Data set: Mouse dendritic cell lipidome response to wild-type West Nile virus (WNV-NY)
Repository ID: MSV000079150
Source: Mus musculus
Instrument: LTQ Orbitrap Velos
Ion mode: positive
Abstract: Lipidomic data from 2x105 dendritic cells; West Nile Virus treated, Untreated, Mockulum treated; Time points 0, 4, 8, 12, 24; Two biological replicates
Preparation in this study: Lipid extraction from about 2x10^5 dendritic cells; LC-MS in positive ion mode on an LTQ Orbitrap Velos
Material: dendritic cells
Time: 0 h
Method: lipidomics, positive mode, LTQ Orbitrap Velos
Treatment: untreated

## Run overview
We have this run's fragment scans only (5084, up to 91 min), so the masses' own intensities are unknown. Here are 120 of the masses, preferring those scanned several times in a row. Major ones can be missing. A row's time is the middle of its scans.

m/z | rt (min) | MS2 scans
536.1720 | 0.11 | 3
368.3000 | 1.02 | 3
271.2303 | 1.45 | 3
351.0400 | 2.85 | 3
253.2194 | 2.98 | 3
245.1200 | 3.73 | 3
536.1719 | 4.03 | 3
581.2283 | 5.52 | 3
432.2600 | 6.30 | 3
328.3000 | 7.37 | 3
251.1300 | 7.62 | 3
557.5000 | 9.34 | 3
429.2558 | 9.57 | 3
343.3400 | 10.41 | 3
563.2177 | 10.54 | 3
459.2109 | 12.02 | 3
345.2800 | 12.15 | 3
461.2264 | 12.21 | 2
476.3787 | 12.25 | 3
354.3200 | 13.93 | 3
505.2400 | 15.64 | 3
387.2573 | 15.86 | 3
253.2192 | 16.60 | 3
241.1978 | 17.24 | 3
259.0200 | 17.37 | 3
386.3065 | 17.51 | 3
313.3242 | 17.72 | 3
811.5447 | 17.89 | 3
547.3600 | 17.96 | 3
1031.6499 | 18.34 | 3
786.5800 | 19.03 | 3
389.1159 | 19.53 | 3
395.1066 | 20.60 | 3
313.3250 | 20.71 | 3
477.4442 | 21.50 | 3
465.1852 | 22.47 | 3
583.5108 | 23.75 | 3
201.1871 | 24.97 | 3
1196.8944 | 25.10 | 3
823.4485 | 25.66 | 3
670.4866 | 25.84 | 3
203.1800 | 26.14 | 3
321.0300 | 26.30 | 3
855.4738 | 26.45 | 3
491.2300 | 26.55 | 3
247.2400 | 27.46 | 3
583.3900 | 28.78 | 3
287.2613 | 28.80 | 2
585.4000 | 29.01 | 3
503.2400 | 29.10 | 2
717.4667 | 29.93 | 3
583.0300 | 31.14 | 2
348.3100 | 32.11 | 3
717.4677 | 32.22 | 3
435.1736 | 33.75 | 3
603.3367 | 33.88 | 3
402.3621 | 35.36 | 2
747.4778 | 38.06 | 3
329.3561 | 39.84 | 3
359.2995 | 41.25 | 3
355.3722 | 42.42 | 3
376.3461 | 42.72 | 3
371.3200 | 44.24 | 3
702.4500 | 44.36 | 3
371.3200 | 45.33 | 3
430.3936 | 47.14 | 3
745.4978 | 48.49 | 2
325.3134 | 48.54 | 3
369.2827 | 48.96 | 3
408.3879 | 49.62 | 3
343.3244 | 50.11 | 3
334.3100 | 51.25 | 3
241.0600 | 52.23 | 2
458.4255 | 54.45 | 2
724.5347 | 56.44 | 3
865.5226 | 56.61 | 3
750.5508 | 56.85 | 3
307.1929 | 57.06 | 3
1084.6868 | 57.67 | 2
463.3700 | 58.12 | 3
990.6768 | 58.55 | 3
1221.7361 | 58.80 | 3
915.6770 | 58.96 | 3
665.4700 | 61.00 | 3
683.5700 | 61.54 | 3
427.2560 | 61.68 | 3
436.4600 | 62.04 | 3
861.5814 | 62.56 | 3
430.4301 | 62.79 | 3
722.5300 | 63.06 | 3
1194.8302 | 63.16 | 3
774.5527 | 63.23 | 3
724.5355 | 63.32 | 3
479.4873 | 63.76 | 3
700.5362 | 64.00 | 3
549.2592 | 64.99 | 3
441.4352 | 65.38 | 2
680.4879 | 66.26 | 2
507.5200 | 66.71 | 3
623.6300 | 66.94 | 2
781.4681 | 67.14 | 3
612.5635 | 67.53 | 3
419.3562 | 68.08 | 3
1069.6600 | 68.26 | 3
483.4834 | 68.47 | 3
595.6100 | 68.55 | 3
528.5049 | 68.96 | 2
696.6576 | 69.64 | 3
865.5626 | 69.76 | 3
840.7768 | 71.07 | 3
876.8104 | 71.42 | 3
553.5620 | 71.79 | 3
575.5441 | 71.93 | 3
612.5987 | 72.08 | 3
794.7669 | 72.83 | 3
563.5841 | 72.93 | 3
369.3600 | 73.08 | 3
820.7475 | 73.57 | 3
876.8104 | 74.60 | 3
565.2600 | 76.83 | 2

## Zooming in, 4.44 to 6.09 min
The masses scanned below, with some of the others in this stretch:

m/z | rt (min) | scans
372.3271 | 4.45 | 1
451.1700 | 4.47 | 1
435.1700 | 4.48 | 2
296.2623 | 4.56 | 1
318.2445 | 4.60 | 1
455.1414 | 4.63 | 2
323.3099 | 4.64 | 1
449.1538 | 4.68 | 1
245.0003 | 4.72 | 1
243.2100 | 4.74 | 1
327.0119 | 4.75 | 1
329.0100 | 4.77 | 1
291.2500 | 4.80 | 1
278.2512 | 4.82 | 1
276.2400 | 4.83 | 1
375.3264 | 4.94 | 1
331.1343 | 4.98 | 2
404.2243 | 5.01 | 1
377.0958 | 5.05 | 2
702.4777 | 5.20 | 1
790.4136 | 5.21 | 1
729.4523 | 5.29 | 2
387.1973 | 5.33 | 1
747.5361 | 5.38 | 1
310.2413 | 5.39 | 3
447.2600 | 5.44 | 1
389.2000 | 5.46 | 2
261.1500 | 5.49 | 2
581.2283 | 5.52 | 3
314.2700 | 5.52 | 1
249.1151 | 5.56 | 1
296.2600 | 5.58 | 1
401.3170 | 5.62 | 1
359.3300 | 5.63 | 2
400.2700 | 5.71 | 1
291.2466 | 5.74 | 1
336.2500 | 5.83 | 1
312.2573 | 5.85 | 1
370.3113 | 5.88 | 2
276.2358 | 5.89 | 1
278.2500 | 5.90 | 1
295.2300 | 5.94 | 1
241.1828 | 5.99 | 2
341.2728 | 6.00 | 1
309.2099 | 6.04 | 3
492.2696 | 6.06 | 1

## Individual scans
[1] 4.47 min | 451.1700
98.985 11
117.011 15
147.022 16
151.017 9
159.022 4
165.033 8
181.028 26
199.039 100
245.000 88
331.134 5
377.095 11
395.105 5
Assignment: Best ion formula, uncertain: C19H33O8P2+.
Assigned peaks: 98.985 = H4O4P+; 147.022 = C5H8O3P+; 151.017 = C4H8O4P+; 159.022 = C6H8O3P+; 165.033 = C5H10O4P+; 181.028 = C5H10O5P+; 377.095 = C15H23O7P2+ (loss of C4H10O); 395.105 = C15H25O8P2+ (loss of C4H8)

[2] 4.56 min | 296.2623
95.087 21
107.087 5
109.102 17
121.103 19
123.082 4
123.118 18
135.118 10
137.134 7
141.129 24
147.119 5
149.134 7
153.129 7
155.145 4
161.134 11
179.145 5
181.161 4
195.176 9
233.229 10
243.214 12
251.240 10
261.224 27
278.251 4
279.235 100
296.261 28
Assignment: Best ion formula, uncertain: C18H34NO2+. This scan alone may not settle the call.
Assigned peaks: 95.087 = C7H11+; 107.087 = C8H11+; 109.102 = C8H13+; 121.103 = C9H13+; 123.082 = C8H11O+; 123.118 = C9H15+; 135.118 = C10H15+; 137.134 = C10H17+; 141.129 = C9H17O+; 147.119 = C11H15+; 149.134 = C11H17+; 153.129 = C10H17O+; 155.145 = C10H19O+; 161.134 = C12H17+; 179.145 = C12H19O+; 181.161 = C12H21O+; 195.176 = C13H23O+; 233.229 = C17H29+ (loss of CH5NO2); 243.214 = C18H27+ (loss of 2 H2O + NH3); 251.240 = C17H31O+ (loss of CH3NO); 261.224 = C18H29O+ (loss of H2O + NH3); 278.251 = C18H32NO+ (loss of H2O); 279.235 = C18H31O2+ (loss of NH3); 296.261 = C18H34NO2+ precursor

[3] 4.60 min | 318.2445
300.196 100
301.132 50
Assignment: Best ion formula, uncertain: C20H32NO2+. This scan alone may not settle the call. Some main peaks are unassigned, so the spectrum may be mixed.

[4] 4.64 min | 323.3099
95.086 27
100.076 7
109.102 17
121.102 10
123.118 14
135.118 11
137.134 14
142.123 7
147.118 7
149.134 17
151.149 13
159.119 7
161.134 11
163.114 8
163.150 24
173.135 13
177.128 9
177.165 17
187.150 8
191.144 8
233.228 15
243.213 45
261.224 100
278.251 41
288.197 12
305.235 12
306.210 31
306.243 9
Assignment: Neutral losses: C2H7N to 278.251.

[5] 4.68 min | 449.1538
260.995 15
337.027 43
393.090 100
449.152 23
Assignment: Best ion formula, uncertain: C19H31O8P2+. This scan alone may not settle the call.
Possible structures for C19H30O8P2 [M+H]+ (probability): CC(C)(C)c1ccc(OP2(=O)OCC3(COP(=O)(O)OC3)CO2)c(C(C)(C)C)c1 0.32; none of these 0.68
Assigned peaks: 260.995 = C5H11O8P2+; 337.027 = C11H15O8P2+; 393.090 = C15H23O8P2+ (loss of C4H8); 449.152 = C19H31O8P2+ precursor

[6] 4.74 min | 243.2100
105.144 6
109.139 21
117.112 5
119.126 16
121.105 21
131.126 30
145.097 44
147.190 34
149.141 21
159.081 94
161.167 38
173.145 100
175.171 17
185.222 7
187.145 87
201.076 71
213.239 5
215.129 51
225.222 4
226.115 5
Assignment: By mass alone: 161.167 C8H21N2O+.

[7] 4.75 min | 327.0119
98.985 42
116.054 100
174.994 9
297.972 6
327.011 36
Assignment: C9H19Cl3O4P+; most likely C9H18Cl3O4P as [M+H]+. No structure assigned.

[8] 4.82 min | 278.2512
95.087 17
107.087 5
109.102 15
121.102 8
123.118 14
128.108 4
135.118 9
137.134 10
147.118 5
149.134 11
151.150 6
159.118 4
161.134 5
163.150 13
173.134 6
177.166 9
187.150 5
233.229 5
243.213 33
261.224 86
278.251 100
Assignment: Best ion formula, uncertain: C18H32NO+.
Assigned peaks: 95.087 = C7H11+; 107.087 = C8H11+; 109.102 = C8H13+; 121.102 = C9H13+; 123.118 = C9H15+; 128.108 = C7H14NO+; 135.118 = C10H15+; 137.134 = C10H17+; 147.118 = C11H15+; 149.134 = C11H17+; 151.150 = C11H19+; 161.134 = C12H17+; 163.150 = C12H19+; 177.166 = C13H21+; 233.229 = C17H29+ (loss of CH3NO); 243.213 = C18H27+ (loss of H2O + NH3); 261.224 = C18H29O+ (loss of NH3); 278.251 = C18H32NO+ precursor

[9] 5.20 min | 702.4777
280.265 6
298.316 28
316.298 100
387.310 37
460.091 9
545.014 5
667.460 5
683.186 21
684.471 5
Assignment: Ranked ion formulas (unconfirmed): C44H64NO6+, score 0.12.

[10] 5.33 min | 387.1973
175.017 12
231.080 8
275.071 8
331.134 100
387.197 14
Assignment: Neutral losses: C4H8 to 331.134. Ranked ion formulas (unconfirmed): C18H31N2O5S+, score 0.15; C19H32O6P+, score 0.09.

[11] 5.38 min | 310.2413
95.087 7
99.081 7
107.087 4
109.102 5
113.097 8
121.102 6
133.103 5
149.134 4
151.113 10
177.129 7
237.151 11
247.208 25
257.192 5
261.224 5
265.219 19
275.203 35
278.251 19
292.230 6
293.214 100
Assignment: Composition C18H32NO3+; not identified further.
Assigned peaks: 95.087 = C7H11+; 99.081 = C6H11O+; 107.087 = C8H11+; 109.102 = C8H13+; 113.097 = C7H13O+; 121.102 = C9H13+; 133.103 = C10H13+; 149.134 = C11H17+; 151.113 = C10H15O+; 177.129 = C12H17O+; 237.151 = C14H21O3+ (loss of C4H11N); 247.208 = C17H27O+ (loss of CH5NO2); 257.192 = C18H25O+ (loss of 2 H2O + NH3); 265.219 = C17H29O2+ (loss of CH3NO); 275.203 = C18H27O2+ (loss of H2O + NH3); 292.230 = C18H30NO2+ (loss of H2O); 293.214 = C18H29O3+ (loss of NH3)

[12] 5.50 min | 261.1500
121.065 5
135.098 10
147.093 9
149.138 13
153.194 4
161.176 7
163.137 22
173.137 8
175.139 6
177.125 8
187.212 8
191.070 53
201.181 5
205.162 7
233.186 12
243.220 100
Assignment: Composition C16H21O3+; not identified further. This scan alone may not settle the call. Some main peaks are unassigned, so the spectrum may be mixed.

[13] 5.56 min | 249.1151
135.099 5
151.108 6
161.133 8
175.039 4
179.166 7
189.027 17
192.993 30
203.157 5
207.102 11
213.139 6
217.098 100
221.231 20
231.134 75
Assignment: Best ion formula, uncertain: C14H17O4+. This scan alone may not settle the call. Some main peaks are unassigned, so the spectrum may be mixed.

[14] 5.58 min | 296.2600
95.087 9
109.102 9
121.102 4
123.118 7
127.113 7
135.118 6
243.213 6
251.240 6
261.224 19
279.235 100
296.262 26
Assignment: Composition C18H34NO2+; not identified further.
Assigned peaks: 95.087 = C7H11+; 109.102 = C8H13+; 121.102 = C9H13+; 123.118 = C9H15+; 127.113 = C8H15O+; 135.118 = C10H15+; 243.213 = C18H27+ (loss of 2 H2O + NH3); 251.240 = C17H31O+ (loss of CH3NO); 261.224 = C18H29O+ (loss of H2O + NH3); 279.235 = C18H31O2+ (loss of NH3); 296.262 = C18H34NO2+ precursor

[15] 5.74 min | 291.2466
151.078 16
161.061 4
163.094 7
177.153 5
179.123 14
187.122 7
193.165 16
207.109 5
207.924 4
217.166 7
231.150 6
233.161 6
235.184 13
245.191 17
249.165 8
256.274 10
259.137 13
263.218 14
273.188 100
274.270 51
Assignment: Neutral losses: C2H4 to 263.218, C4H8 to 235.184.

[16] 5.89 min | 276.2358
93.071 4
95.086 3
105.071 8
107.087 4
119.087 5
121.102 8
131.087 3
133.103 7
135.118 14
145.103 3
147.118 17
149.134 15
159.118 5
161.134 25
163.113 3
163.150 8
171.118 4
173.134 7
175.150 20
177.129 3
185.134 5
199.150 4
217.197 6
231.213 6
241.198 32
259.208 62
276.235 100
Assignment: Composition C18H30NO+; not identified further.
Assigned peaks: 93.071 = C7H9+; 95.086 = C7H11+; 105.071 = C8H9+; 107.087 = C8H11+; 119.087 = C9H11+; 121.102 = C9H13+; 131.087 = C10H11+; 133.103 = C10H13+; 135.118 = C10H15+; 145.103 = C11H13+; 147.118 = C11H15+; 149.134 = C11H17+; 159.118 = C12H15+; 161.134 = C12H17+; 163.113 = C11H15O+; 163.150 = C12H19+; 173.134 = C13H17+; 175.150 = C13H19+; 177.129 = C12H17O+ (loss of C6H13N); 199.150 = C15H19+; 217.197 = C16H25+ (loss of C2H5NO); 231.213 = C17H27+ (loss of CH3NO); 241.198 = C18H25+ (loss of H2O + NH3); 259.208 = C18H27O+ (loss of NH3); 276.235 = C18H30NO+ precursor

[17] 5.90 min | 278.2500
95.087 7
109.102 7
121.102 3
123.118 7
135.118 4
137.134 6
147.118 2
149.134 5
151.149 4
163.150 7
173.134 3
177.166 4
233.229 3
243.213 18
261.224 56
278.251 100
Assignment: Composition C18H32NO+; not identified further.
Assigned peaks: 95.087 = C7H11+; 109.102 = C8H13+; 121.102 = C9H13+; 123.118 = C9H15+; 135.118 = C10H15+; 137.134 = C10H17+; 147.118 = C11H15+; 149.134 = C11H17+; 151.149 = C11H19+; 163.150 = C12H19+; 177.166 = C13H21+; 233.229 = C17H29+ (loss of CH3NO); 243.213 = C18H27+ (loss of H2O + NH3); 261.224 = C18H29O+ (loss of NH3); 278.251 = C18H32NO+ precursor

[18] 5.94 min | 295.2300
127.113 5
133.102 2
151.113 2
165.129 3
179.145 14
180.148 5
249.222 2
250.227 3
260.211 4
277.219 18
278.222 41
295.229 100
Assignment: C18H31O3+; most likely C18H30O3 as [M+H]+. No structure assigned.

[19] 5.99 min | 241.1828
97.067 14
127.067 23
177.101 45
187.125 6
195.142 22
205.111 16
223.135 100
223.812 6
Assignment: Composition C14H25O3+; not identified further. This scan alone may not settle the call. Some main peaks are unassigned, so the spectrum may be mixed.

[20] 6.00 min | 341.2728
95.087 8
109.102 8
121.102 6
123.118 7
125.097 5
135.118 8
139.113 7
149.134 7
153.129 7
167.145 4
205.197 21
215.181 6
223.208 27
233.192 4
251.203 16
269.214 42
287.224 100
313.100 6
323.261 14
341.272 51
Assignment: Neutral losses: H2O to 323.261. Ranked ion formulas (unconfirmed): C20H37O4+, score 0.71. If right, neutral C20H36O4, [M+H]+. If C20H37O4+: assigned product ions: 323.261 C20H35O3+, 287.224 C16H31O4+, 269.214 C16H29O3+, 251.203 C16H27O2+, 223.208 C15H27O+, 205.197 C15H25+, 167.145 C11H19O+, 153.129 C10H17O+, 149.134 C11H17+, 139.113 C9H15O+, 135.118 C10H15+, 125.097 C8H13O+, 123.118 C9H15+, 121.102 C9H13+, 109.102 C8H13+, 95.087 C7H11+.

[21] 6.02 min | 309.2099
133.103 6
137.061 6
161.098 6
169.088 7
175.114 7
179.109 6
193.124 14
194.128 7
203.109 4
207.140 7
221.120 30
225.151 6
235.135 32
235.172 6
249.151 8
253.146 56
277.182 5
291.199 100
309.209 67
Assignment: C18H29O4+; most likely C18H28O4 as [M+H]+. No structure assigned.
Assigned peaks: 133.103 = C10H13+; 137.061 = C8H9O2+; 161.098 = C11H13O+; 169.088 = C9H13O3+; 175.114 = C12H15O+; 179.109 = C11H15O2+; 193.124 = C12H17O2+; 207.140 = C13H19O2+; 221.120 = C13H17O3+ (loss of C5H12O); 225.151 = C13H21O3+ (loss of C5H8O); 235.135 = C14H19O3+ (loss of C4H10O); 235.172 = C15H23O2+ (loss of C3H6O2); 249.151 = C15H21O3+ (loss of C3H8O); 253.146 = C14H21O4+ (loss of C4H8); 277.182 = C17H25O3+ (loss of CH4O); 291.199 = C18H27O3+ (loss of H2O); 309.209 = C18H29O4+ precursor

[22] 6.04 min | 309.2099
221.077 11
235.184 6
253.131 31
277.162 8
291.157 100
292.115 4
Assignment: Composition C18H29O4+; not identified further. This scan alone may not settle the call. Some main peaks are unassigned, so the spectrum may be mixed.

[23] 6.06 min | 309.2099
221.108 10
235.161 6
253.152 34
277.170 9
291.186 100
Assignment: Composition C18H29O4+; not identified further. This scan alone may not settle the call. Some main peaks are unassigned, so the spectrum may be mixed.

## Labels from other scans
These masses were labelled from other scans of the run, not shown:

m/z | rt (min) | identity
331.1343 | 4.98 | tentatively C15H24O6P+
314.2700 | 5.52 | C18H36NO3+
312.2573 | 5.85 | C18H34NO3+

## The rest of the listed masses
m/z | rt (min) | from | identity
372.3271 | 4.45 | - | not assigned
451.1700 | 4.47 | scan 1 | tentatively C19H33O8P2+
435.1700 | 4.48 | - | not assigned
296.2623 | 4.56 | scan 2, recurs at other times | tentatively C18H34NO2+ (perhaps background, or a peak's tail)
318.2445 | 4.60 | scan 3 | tentatively C20H32NO2+ (the spectrum may be mixed)
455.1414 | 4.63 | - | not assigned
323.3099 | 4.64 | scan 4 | not assigned
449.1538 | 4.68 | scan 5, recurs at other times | tentatively C19H31O8P2+ (perhaps background, or a peak's tail)
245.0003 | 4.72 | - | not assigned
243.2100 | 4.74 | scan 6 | not assigned
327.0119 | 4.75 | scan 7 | probably C9H18Cl3O4P [M+H]+
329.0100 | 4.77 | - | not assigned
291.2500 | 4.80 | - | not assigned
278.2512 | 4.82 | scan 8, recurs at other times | tentatively C18H32NO+ (perhaps background, or a peak's tail)
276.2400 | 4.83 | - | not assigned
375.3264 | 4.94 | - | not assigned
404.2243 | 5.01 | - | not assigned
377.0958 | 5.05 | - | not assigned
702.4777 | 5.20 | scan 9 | not assigned
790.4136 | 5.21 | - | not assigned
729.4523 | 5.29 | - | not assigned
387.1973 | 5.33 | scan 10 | not assigned
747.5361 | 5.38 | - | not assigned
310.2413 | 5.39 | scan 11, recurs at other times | C18H32NO3+ (perhaps background, or a peak's tail)
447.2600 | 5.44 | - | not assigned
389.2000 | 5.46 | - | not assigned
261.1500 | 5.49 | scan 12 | probably C16H21O3+ (the spectrum may be mixed)
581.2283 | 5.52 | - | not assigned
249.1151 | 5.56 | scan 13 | tentatively C14H17O4+ (the spectrum may be mixed)
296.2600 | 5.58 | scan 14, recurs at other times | C18H34NO2+ (perhaps background, or a peak's tail)
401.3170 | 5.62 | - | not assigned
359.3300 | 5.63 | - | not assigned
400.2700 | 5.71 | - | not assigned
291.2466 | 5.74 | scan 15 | not assigned
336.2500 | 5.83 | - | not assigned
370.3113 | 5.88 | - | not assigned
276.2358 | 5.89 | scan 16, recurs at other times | C18H30NO+ (perhaps background, or a peak's tail)
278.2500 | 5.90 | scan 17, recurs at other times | C18H32NO+ (perhaps background, or a peak's tail)
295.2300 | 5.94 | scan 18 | probably C18H30O3 [M+H]+
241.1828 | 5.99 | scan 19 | probably C14H25O3+ (the spectrum may be mixed)
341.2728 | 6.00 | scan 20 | not assigned
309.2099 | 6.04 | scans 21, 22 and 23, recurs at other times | probably C18H28O4 [M+H]+ (perhaps background, or a peak's tail)
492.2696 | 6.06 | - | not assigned